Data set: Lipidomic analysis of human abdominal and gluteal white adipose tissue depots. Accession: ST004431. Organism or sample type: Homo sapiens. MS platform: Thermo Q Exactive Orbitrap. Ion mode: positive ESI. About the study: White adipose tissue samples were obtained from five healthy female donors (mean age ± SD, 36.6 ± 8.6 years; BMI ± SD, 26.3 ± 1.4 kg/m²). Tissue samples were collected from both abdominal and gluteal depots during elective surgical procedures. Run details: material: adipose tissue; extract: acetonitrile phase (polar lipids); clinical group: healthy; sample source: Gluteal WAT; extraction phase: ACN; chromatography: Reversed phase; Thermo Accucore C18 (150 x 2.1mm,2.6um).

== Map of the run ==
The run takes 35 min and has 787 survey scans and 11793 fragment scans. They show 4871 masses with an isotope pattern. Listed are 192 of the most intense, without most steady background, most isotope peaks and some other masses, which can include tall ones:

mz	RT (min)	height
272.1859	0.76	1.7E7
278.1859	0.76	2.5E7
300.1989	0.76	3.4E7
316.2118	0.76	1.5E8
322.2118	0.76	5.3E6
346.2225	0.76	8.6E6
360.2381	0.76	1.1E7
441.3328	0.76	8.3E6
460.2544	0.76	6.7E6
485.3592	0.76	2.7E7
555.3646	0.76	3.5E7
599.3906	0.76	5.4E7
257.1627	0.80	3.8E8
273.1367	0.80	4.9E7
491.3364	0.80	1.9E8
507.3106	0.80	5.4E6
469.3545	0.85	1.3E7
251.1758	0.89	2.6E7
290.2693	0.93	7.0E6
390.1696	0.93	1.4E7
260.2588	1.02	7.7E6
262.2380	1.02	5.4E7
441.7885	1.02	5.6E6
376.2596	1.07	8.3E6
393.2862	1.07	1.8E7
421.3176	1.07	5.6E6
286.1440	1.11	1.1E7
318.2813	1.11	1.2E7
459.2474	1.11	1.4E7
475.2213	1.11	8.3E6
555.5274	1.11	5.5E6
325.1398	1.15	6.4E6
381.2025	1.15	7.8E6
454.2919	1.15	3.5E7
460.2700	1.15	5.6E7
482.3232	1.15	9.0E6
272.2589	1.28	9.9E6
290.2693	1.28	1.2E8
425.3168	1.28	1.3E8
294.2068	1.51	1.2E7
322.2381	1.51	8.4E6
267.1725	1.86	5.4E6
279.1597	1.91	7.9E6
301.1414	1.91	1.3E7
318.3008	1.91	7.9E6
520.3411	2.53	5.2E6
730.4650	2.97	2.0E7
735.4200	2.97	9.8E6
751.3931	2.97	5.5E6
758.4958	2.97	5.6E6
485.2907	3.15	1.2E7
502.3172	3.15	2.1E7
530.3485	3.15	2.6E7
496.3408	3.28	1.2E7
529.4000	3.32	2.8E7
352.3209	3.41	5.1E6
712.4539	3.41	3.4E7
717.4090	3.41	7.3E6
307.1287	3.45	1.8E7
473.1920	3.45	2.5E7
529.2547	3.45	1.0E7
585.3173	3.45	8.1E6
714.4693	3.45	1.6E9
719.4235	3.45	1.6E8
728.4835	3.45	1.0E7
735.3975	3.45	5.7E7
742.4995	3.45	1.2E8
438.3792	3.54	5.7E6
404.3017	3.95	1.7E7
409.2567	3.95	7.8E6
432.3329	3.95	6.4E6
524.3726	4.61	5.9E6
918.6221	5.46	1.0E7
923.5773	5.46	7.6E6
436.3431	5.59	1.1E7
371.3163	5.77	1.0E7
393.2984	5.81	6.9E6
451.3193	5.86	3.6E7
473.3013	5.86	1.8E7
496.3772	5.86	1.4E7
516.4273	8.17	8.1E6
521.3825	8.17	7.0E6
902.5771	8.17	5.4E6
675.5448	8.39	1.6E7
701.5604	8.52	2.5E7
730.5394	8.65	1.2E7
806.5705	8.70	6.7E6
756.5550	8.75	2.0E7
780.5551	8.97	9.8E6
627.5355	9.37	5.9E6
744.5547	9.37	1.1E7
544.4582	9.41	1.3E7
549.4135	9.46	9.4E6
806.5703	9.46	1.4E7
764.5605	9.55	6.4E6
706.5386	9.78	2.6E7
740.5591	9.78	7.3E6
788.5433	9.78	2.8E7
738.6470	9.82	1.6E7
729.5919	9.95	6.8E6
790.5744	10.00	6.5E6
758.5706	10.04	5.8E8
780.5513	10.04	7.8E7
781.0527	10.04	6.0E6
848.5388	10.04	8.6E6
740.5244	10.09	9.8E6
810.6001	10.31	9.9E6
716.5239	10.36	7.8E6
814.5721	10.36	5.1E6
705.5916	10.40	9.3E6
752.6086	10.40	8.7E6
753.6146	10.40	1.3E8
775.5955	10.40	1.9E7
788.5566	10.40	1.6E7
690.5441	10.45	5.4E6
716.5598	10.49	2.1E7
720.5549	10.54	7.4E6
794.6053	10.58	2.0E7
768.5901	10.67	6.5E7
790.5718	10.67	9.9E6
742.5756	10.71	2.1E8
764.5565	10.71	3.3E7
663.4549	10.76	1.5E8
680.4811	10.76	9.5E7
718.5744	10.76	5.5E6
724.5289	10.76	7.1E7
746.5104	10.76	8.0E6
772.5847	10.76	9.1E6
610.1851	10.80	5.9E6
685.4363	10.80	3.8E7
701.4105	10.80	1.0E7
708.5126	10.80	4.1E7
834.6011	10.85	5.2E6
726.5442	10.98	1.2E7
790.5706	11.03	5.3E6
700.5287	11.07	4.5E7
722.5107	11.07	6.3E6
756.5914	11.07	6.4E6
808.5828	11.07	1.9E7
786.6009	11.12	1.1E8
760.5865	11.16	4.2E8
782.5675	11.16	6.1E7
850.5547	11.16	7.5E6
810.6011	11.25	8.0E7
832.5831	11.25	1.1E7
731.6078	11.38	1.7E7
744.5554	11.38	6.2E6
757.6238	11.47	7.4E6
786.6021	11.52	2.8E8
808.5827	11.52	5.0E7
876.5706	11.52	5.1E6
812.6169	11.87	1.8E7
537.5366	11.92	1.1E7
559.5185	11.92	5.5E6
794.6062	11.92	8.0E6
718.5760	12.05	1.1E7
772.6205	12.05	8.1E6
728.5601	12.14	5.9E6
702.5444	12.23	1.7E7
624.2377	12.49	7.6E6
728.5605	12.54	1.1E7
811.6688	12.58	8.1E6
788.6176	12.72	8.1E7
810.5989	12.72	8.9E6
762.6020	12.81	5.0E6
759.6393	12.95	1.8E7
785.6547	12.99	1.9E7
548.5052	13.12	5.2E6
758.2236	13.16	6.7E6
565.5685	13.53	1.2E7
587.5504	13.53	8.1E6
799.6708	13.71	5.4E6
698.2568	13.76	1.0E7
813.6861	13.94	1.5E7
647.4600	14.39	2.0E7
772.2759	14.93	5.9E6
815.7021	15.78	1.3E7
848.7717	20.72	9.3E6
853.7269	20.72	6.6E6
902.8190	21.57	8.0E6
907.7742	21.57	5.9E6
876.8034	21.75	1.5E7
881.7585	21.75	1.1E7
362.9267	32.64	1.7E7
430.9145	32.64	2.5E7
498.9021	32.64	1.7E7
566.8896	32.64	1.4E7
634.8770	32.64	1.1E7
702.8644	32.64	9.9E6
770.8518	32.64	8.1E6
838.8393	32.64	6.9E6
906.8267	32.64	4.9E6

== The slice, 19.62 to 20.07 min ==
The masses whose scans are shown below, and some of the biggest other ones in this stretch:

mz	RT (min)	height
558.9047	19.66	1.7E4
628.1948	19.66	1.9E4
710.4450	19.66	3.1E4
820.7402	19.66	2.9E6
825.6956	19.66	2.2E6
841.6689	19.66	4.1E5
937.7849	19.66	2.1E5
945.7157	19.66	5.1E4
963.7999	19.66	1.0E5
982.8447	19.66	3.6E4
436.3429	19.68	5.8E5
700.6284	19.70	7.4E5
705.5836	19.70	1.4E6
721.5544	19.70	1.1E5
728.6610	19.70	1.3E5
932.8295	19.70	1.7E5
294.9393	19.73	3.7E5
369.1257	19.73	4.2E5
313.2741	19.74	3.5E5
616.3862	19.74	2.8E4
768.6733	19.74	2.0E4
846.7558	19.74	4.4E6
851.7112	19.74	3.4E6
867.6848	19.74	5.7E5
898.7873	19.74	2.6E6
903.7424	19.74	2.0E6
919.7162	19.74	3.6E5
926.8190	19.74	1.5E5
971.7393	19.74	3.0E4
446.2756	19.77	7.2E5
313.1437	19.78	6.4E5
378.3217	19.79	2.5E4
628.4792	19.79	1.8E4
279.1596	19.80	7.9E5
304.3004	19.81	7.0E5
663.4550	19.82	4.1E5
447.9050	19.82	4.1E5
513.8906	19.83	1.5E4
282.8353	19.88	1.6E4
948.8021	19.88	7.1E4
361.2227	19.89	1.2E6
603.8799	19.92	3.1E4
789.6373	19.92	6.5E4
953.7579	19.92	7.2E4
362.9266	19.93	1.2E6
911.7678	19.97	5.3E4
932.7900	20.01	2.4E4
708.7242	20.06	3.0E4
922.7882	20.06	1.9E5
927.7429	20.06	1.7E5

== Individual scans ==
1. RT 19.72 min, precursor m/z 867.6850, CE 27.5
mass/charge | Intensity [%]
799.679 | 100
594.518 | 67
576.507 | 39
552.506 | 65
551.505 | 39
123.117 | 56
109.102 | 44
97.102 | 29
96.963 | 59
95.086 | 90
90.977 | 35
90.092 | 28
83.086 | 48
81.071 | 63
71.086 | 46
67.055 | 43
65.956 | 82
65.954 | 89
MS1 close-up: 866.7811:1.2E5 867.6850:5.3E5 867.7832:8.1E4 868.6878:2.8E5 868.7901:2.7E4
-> Best ion formula, uncertain: C53H96KO6+. Another ion of the same compound would help confirm this. Estimated probability 0.89.
Peak formulas, by exact mass:
  594.518: C39H71KO+•
  576.507: C39H69K+•
  551.505: C35H67O4+
  123.117: C9H15+
  109.102: C8H13+
  97.102: C7H13+
  95.086: C7H11+
  83.086: C6H11+
  81.071: C6H9+
  71.086: C5H11+
  67.055: C5H7+

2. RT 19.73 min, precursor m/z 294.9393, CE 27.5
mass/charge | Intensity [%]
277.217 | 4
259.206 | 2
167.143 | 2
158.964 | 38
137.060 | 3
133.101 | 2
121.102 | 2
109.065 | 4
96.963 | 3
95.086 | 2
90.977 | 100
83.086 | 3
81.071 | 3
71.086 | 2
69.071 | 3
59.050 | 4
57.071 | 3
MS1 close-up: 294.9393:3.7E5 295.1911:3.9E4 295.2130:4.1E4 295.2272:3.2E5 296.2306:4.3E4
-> Likely salt cluster ion. Estimated probability 0.97. The spectrum may be mixed.

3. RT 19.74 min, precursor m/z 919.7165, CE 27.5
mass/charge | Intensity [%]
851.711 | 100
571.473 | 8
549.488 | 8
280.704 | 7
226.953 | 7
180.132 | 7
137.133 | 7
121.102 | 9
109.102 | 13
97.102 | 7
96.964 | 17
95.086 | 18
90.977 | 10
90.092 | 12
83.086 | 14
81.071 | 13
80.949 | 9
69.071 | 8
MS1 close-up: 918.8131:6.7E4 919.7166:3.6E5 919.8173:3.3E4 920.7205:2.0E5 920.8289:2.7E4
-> Composition C57H100KO6+; not identified further. Another ion of the same compound would help confirm this.

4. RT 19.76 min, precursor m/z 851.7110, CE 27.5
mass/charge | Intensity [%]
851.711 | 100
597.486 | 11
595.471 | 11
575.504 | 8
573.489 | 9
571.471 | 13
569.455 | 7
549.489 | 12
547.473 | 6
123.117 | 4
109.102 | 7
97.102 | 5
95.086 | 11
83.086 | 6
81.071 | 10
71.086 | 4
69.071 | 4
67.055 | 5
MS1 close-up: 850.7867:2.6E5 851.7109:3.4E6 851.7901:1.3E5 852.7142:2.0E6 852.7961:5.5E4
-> Comes out with scan 1, and the two masses fit one molecule, C53H96O6, as [M+K]+ there and [M+Na]+ here. The ion is then C53H96NaO6+.
Peak formulas, by exact mass:
  851.711: C53H96NaO6+ precursor
  597.486: C37H66NaO4+
  595.471: C37H64NaO4+
  571.471: C35H64NaO4+
  569.455: C35H62NaO4+
  123.117: C9H15+
  109.102: C8H13+
  97.102: C7H13+
  95.086: C7H11+
  83.086: C6H11+
  81.071: C6H9+
  71.086: C5H11+
  69.071: C5H9+
  67.055: C5H7+

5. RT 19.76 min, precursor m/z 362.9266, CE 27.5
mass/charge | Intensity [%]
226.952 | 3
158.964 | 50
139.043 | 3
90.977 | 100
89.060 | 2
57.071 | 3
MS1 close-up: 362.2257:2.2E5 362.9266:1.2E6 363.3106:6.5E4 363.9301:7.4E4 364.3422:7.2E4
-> Likely salt cluster ion. Estimated probability 0.94.

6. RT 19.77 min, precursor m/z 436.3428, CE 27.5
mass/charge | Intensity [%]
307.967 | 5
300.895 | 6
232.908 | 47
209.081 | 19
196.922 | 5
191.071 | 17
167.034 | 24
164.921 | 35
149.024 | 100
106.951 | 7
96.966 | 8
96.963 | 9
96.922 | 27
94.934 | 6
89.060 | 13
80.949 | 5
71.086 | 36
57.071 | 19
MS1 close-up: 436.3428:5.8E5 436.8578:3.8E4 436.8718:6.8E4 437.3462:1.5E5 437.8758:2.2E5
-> Tentatively Diisononyl phthalate, CC(C)CCCCCCOC(=O)c1ccccc1C(=O)OCCCCCCC(C)C or a related isomer (C26H42O4, [M+NH4]+). Estimated probability 0.53. Class: Benzene and substituted derivatives. A better scan would help confirm this.
Chance of each structure for C26H42O4 [M+NH4]+:
  Diisononyl phthalate, CC(C)CCCCCCOC(=O)c1ccccc1C(=O)OCCCCCCC(C)C (0.27)
  Dinonyl phthalate, CCCCCCCCCOC(=O)c1ccccc1C(=O)OCCCCCCCCC (0.05)
  Octyl decyl phthalate, CCCCCCCCCCOC(=O)c1ccccc1C(=O)OCCCCCCCC (0.04)
  1-O-decyl 2-O-octan-2-yl benzene-1,2-dicarboxylate, CCCCCCCCCCOC(=O)c1ccccc1C(=O)OC(C)CCCCCC (0.03)
  not listed (0.61)
Peak formulas, by exact mass:
  209.081: C11H13O4+
  191.071: C11H11O3+
  167.034: C8H7O4+
  149.024: C8H5O3+
  71.086: C5H11+
  57.071: C4H9+

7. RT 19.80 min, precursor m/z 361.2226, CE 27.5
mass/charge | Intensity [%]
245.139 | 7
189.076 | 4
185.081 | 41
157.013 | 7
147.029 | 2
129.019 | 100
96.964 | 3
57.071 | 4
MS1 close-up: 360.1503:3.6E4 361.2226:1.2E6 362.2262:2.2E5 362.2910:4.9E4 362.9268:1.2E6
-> Level 2: Tributyl citrate | C18H32O7 | [M+H]+ | CCCCOC(=O)CC(O)(CC(=O)OCCCC)C(=O)OCCCC.
Peak formulas, by exact mass:
  185.081: C9H13O4+
  157.013: C6H5O5+
  129.019: C5H5O4+
  57.071: C4H9+ from *CCCC

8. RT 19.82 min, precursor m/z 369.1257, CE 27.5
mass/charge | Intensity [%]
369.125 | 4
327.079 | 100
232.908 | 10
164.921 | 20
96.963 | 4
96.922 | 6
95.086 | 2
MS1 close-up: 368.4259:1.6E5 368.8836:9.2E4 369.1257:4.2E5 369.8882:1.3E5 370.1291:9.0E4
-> Likely formula C21H21O4P ([M+H]+, ion C21H22O4P+). Estimated probability 0.97. Class: Organic phosphoric acids and derivatives.
Chance of each structure for C21H21O4P [M+H]+:
  2-Isopropylphenyl diphenyl phosphate, CC(C)c1ccccc1OP(=O)(Oc1ccccc1)Oc1ccccc1 (0.24)
  diphenyl (4-propan-2-ylphenyl) phosphate, CC(C)c1ccc(OP(=O)(Oc2ccccc2)Oc2ccccc2)cc1 (0.07)
  not listed (0.69)
Peak formulas, by exact mass:
  369.125: C21H22O4P+ precursor
  327.079: C18H16O4P+

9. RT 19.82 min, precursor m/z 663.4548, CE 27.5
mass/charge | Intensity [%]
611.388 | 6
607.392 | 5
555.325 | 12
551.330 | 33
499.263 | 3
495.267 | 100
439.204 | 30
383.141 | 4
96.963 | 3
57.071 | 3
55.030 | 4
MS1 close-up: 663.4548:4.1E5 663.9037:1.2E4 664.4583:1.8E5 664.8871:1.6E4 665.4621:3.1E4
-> Putatively Tris(2,4-di-tert-butylphenyl)phosphate (C42H63O4P, [M+H]+): CC(C)(C)c1ccc(OP(=O)(Oc2ccc(C(C)(C)C)cc2C(C)(C)C)Oc2ccc(C(C)(C)C)cc2C(C)(C)C)c(C(C)(C)C)c1.
Peak formulas, by exact mass:
  607.392: C38H56O4P+
  551.330: C34H48O4P+
  495.267: C30H40O4P+
  439.204: C26H32O4P+
  383.141: C22H24O4P+

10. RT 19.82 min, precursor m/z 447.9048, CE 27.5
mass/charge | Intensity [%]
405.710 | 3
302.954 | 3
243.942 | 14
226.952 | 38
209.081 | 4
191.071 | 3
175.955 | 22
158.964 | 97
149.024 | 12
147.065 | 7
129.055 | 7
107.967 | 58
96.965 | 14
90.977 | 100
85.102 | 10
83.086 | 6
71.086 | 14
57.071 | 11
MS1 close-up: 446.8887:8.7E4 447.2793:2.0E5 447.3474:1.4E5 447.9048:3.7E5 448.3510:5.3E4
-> Likely inorganic or metal-containing ion. Estimated probability 0.80.

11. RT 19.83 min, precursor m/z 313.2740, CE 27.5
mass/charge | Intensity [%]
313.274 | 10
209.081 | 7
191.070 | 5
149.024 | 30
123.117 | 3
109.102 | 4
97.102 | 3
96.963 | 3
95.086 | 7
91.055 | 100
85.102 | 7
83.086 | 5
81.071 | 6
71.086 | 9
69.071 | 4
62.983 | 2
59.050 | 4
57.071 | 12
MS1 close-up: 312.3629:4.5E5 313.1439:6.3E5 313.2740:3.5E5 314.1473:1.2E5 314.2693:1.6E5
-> A weak lead: MG 16:0, C19H38O4, [M+H-H2O]+. Estimated probability 0.56. The spectrum may be mixed.
Peak formulas, by exact mass:
  313.274: C19H37O3+ precursor
  109.102: C8H13+
  95.086: C7H11+
  91.055: C7H7+
  85.102: C6H13+
  83.086: C6H11+
  81.071: C6H9+
  71.086: C5H11+
  59.050: C3H7O+
  57.071: C4H9+

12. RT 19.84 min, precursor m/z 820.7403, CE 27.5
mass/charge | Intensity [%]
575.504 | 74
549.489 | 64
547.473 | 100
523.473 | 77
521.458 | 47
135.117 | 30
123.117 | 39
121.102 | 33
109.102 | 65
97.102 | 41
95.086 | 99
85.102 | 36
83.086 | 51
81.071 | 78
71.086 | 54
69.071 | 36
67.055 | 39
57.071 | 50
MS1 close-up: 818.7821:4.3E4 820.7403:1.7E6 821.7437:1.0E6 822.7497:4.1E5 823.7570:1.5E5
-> Level 3: TG 48:2 | C51H94O6 | [M+NH4]+. Sum composition; the individual chains are not resolved.
Peak formulas, by exact mass:
  575.504: C37H67O4+
  549.489: C35H65O4+
  547.473: C35H63O4+
  523.473: C33H63O4+
  521.458: C33H61O4+
  135.117: C10H15+
  123.117: C9H15+
  121.102: C9H13+
  109.102: C8H13+
  97.102: C7H13+
  95.086: C7H11+
  85.102: C6H13+
  83.086: C6H11+
  81.071: C6H9+
  71.086: C5H11+
  69.071: C5H9+
  67.055: C5H7+
  57.071: C4H9+

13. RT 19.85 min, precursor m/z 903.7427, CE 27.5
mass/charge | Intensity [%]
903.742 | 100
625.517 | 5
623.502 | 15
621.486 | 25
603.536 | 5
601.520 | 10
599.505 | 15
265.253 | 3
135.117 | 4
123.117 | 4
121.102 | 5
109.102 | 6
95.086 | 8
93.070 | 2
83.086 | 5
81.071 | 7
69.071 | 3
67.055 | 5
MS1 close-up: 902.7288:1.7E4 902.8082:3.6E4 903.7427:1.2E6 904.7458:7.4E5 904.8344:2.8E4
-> Elutes with scan 3, and together they fit one molecule, C57H100O6, as [M+K]+ there and [M+Na]+ here. So this ion is probably C57H100NaO6+.
Peak formulas, by exact mass:
  903.742: C57H100NaO6+ precursor
  625.517: C39H70NaO4+
  623.502: C39H68NaO4+
  621.486: C39H66NaO4+
  265.253: C18H33O+
  135.117: C10H15+
  123.117: C9H15+
  121.102: C9H13+
  109.102: C8H13+
  95.086: C7H11+
  93.070: C7H9+
  83.086: C6H11+
  81.071: C6H9+
  69.071: C5H9+
  67.055: C5H7+

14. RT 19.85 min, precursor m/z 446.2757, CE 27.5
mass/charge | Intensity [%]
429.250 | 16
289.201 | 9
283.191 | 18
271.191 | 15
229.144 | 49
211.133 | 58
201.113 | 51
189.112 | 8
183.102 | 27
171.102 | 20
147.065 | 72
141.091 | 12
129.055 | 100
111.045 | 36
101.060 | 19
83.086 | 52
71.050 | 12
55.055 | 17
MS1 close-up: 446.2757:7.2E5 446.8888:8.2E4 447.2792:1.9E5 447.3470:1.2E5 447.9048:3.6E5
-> Composition C22H40NO8+; not identified further. Estimated probability 0.92.
Peak formulas, by exact mass:
  429.250: C22H37O8+
  289.201: C15H29O5+
  283.191: C16H27O4+
  271.191: C15H27O4+
  229.144: C12H21O4+
  211.133: C12H19O3+
  201.113: C10H17O4+
  189.112: C9H17O4+
  183.102: C10H15O3+
  171.102: C9H15O3+
  147.065: C6H11O4+
  141.091: C8H13O2+
  129.055: C6H9O3+
  111.045: C6H7O2+
  101.060: C5H9O2+
  83.086: C6H11+
  71.050: C4H7O+
  55.055: C4H7+

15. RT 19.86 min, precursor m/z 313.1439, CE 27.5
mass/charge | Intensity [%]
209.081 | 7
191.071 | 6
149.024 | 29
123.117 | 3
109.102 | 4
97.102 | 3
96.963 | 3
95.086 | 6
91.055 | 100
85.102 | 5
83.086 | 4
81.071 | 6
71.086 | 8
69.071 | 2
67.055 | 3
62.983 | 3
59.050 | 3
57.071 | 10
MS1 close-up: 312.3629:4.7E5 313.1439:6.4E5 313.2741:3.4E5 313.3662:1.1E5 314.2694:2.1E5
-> Likely Benzyl butyl phthalate, CCCCOC(=O)c1ccccc1C(=O)OCc1ccccc1 or a close isomer (C19H20O4, [M+H]+). Estimated probability 0.89. The spectrum may be mixed.
Peak formulas, by exact mass:
  209.081: C11H13O4+
  191.071: C11H11O3+
  149.024: C8H5O3+
  109.102: C8H13+
  95.086: C7H11+
  91.055: C7H7+
  85.102: C6H13+
  83.086: C6H11+
  81.071: C6H9+
  71.086: C5H11+
  57.071: C4H9+

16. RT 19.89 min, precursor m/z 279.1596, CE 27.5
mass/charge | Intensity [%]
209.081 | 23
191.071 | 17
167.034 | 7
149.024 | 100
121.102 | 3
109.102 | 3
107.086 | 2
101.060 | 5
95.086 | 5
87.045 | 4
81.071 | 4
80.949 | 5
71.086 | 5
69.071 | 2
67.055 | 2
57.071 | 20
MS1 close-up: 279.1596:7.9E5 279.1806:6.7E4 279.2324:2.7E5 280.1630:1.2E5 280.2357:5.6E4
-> Likely formula C16H22O4 ([M+H]+, ion C16H23O4+). Estimated probability 0.97.
Chance of each structure for C16H22O4 [M+H]+:
  2-O-pentan-2-yl 1-O-propyl benzene-1,2-dicarboxylate, CCCOC(=O)c1ccccc1C(=O)OC(C)CCC (0.06)
  Dibutyl phthalate, CCCCOC(=O)c1ccccc1C(=O)OCCCC (0.04)
  Diisobutyl phthalate, CC(C)COC(=O)c1ccccc1C(=O)OCC(C)C (0.03)
  not listed (0.87)
Peak formulas, by exact mass:
  209.081: C11H13O4+
  191.071: C11H11O3+
  167.034: C8H7O4+
  149.024: C8H5O3+
  101.060: C5H9O2+
  95.086: C7H11+
  71.086: C5H11+
  57.071: C4H9+

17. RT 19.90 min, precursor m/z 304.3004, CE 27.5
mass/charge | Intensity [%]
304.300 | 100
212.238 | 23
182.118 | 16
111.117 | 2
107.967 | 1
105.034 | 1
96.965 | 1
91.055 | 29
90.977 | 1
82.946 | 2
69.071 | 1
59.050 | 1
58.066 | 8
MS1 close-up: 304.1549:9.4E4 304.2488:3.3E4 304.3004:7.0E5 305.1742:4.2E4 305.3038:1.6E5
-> [M]+ of C21H38N: Benzododecinium, CCCCCCCCCCCC[N+](C)(C)Cc1ccccc1, or an isomer much like it. Estimated probability 0.99. Class: Benzene and substituted derivatives.
Peak formulas, by exact mass:
  304.300: C21H38N+ precursor
  212.238: C14H30N+
  111.117: C8H15+
  91.055: C7H7+
  58.066: C3H8N+

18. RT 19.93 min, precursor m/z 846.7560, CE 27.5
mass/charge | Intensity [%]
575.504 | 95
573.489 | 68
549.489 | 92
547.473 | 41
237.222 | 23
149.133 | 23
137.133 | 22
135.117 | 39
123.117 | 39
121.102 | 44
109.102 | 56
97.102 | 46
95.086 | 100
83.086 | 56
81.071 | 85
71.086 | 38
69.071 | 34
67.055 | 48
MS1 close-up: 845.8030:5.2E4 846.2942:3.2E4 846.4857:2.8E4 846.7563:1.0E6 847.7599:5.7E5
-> Appears at about the same time as scan 4, and together they fit one molecule, C53H96O6, as [M+Na]+ there and [M+NH4]+ here. Lipid: TG 50:3 (C53H96O6, [M+NH4]+).
Peak formulas, by exact mass:
  575.504: C37H67O4+
  573.489: C37H65O4+
  549.489: C35H65O4+
  547.473: C35H63O4+
  237.222: C16H29O+
  149.133: C11H17+
  137.133: C10H17+
  135.117: C10H15+
  123.117: C9H15+
  121.102: C9H13+
  109.102: C8H13+
  97.102: C7H13+
  95.086: C7H11+
  83.086: C6H11+
  81.071: C6H9+
  71.086: C5H11+
  69.071: C5H9+
  67.055: C5H7+

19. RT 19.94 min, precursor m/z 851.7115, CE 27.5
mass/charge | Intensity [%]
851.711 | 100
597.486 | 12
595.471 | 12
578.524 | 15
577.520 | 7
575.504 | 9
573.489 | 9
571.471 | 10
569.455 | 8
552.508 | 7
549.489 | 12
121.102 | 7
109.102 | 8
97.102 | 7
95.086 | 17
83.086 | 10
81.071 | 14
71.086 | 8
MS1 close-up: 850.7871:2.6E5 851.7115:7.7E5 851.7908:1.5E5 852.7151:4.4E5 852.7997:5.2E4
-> Elutes with scan 18, and together they fit one molecule, C53H96O6, as [M+NH4]+ there and [M+Na]+ here. So this ion is probably C53H96NaO6+.
Peak formulas, by exact mass:
  851.711: C53H96NaO6+ precursor
  597.486: C37H66NaO4+
  595.471: C37H64NaO4+
  571.471: C35H64NaO4+
  569.455: C35H62NaO4+
  121.102: C9H13+
  109.102: C8H13+
  97.102: C7H13+
  95.086: C7H11+
  83.086: C6H11+
  81.071: C6H9+
  71.086: C5H11+

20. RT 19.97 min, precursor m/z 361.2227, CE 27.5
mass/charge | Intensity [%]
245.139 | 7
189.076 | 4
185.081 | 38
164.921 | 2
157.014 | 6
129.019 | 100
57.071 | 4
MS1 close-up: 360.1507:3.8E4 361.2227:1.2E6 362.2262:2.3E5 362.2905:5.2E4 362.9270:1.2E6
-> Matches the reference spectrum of Tributyl citrate. Formula C18H32O7, ion [M+H]+, structure C(=O)(OCCCC)C(O)(CC(=O)OCCCC)CC(=O)OCCCC. Isomers are not excluded.
Peak formulas, by exact mass:
  185.081: C9H13O4+
  157.014: C6H5O5+
  129.019: C5H5O4+
  57.071: C4H9+ from *CCCC

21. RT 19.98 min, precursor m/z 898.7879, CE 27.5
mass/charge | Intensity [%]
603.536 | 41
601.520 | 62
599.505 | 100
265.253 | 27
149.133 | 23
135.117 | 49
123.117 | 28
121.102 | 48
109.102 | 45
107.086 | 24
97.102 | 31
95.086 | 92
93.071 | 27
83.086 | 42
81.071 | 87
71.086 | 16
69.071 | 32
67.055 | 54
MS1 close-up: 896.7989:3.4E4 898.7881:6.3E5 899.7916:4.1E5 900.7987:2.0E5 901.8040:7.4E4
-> Appears at about the same time as scan 13, and the two masses fit one molecule, C57H100O6, as [M+Na]+ there and [M+NH4]+ here. triacylglycerol; TG 54:5; C57H100O6; [M+NH4]+.
Peak formulas, by exact mass:
  603.536: C39H71O4+
  601.520: C39H69O4+
  599.505: C39H67O4+
  265.253: C18H33O+
  149.133: C11H17+
  135.117: C10H15+
  123.117: C9H15+
  121.102: C9H13+
  109.102: C8H13+
  107.086: C8H11+
  97.102: C7H13+
  95.086: C7H11+
  93.071: C7H9+
  83.086: C6H11+
  81.071: C6H9+
  71.086: C5H11+
  69.071: C5H9+
  67.055: C5H7+

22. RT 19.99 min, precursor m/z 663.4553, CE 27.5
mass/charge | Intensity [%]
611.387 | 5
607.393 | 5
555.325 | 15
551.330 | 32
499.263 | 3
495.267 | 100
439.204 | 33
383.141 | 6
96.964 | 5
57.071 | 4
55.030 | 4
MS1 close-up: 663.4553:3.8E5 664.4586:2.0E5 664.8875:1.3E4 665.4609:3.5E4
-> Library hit: Tris(2,4-di-tert-butylphenyl)phosphate; C42H63O4P; [M+H]+; CC(C)(C)c1ccc(OP(=O)(Oc2ccc(C(C)(C)C)cc2C(C)(C)C)Oc2ccc(C(C)(C)C)cc2C(C)(C)C)c(C(C)(C)C)c1. Isomers are not excluded.
Peak formulas, by exact mass:
  607.393: C38H56O4P+
  551.330: C34H48O4P+
  495.267: C30H40O4P+
  439.204: C26H32O4P+

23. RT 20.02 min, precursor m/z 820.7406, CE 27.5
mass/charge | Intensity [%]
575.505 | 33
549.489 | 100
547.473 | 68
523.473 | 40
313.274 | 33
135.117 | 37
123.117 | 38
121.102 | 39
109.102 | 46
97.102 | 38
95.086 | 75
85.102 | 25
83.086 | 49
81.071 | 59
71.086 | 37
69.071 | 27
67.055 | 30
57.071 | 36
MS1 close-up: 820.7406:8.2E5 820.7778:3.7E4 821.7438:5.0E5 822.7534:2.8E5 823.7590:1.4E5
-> [M+NH4]+ of TG 48:2, C51H94O6 (rule-based lipid annotation).
Peak formulas, by exact mass:
  575.505: C37H67O4+
  549.489: C35H65O4+
  547.473: C35H63O4+
  523.473: C33H63O4+
  313.274: C19H37O3+
  135.117: C10H15+
  123.117: C9H15+
  121.102: C9H13+
  109.102: C8H13+
  97.102: C7H13+
  95.086: C7H11+
  85.102: C6H13+
  83.086: C6H11+
  81.071: C6H9+
  71.086: C5H11+
  69.071: C5H9+
  67.055: C5H7+
  57.071: C4H9+

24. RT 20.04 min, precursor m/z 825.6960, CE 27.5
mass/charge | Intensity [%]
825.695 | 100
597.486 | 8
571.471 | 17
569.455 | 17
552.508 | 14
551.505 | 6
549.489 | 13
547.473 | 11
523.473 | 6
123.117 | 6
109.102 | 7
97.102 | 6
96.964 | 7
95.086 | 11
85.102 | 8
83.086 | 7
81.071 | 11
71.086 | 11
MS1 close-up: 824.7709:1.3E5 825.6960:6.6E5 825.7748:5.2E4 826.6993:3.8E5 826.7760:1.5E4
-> Comes out with scan 12, and together they fit one molecule, C51H94O6, as [M+NH4]+ there and [M+Na]+ here. That would make the ion C51H94NaO6+.
Peak formulas, by exact mass:
  825.695: C51H94NaO6+ precursor
  597.486: C37H66NaO4+
  571.471: C35H64NaO4+
  569.455: C35H62NaO4+
  551.505: C35H67O4+
  123.117: C9H15+
  109.102: C8H13+
  97.102: C7H13+
  95.086: C7H11+
  85.102: C6H13+
  83.086: C6H11+
  81.071: C6H9+
  71.086: C5H11+

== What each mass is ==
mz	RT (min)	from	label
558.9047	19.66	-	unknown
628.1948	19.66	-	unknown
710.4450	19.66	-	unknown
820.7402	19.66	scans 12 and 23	TG 48:2, C51H94O6 [M+NH4]+
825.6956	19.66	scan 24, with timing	probably [M+Na]+ of the molecule that gives 820.7402 (TG 48:2)
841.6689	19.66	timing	probably [M+K]+ of the molecule that gives 820.7402 (TG 48:2)
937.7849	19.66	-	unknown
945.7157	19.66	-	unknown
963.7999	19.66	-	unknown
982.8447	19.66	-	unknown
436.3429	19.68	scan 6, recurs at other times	tentatively Diisononyl phthalate or an isomer, C26H42O4 [M+NH4]+, usually a lab contaminant (perhaps background, or a peak's tail)
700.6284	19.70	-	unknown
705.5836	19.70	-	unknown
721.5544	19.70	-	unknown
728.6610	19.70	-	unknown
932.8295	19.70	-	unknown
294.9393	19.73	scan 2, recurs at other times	probably a salt cluster ion (perhaps background, or a peak's tail)
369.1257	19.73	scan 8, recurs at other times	probably C21H21O4P [M+H]+ (perhaps background, or a peak's tail)
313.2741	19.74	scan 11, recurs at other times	tentatively MG 16:0, C19H38O4 [M+H-H2O]+ (the spectrum may be mixed) (perhaps background, or a peak's tail)
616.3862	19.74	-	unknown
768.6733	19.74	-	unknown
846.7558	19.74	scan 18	TG 50:3, C53H96O6 [M+NH4]+
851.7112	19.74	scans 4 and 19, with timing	probably [M+Na]+ of the molecule that gives 846.7558 (TG 50:3)
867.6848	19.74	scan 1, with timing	probably [M+K]+ of the molecule that gives 846.7558 (TG 50:3)
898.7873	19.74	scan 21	TG 54:5, C57H100O6 [M+NH4]+
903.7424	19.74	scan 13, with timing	probably [M+Na]+ of the molecule that gives 898.7873 (TG 54:5)
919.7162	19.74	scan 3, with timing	probably [M+K]+ of the molecule that gives 898.7873 (TG 54:5)
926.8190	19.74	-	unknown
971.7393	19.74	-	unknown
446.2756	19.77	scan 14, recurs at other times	C22H40NO8+ (perhaps background, or a peak's tail)
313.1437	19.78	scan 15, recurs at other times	likely Benzyl butyl phthalate or an isomer, C19H20O4 [M+H]+ (the spectrum may be mixed), usually a lab contaminant (perhaps background, or a peak's tail)
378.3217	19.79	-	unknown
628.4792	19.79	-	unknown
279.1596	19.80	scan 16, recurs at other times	probably C16H22O4 [M+H]+ (perhaps background, or a peak's tail)
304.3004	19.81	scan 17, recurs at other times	Benzododecinium or an isomer, C21H38N [M]+, usually a lab contaminant (perhaps background, or a peak's tail)
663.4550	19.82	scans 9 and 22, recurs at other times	putatively Tris(2,4-di-tert-butylphenyl)phosphate, C42H63O4P [M+H]+, usually a lab contaminant (perhaps background, or a peak's tail)
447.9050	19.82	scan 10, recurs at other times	probably an inorganic or metal-containing ion (perhaps background, or a peak's tail)
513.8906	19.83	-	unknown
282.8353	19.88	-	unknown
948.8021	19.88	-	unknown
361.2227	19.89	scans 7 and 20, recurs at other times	putatively Tributyl citrate, C18H32O7 [M+H]+, usually a lab contaminant (perhaps background, or a peak's tail)
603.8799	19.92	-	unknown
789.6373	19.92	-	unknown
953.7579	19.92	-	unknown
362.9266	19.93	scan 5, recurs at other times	probably a salt cluster ion (perhaps background, or a peak's tail)
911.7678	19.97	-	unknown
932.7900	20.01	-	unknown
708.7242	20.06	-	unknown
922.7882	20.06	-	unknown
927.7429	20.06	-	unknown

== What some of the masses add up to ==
- At 19.66 min, 3 masses probably come from one molecule, TG 48:2 (C51H94O6): 820.7402 [M+NH4]+, 825.6956 [M+Na]+ and 841.6689 [M+K]+.
- At 19.74 min, 3 masses probably come from one molecule, TG 50:3 (C53H96O6): 846.7558 [M+NH4]+, 851.7112 [M+Na]+ and 867.6848 [M+K]+.
- At 19.74 min, 3 masses probably come from one molecule, TG 54:5 (C57H100O6): 898.7873 [M+NH4]+, 903.7424 [M+Na]+ and 919.7162 [M+K]+.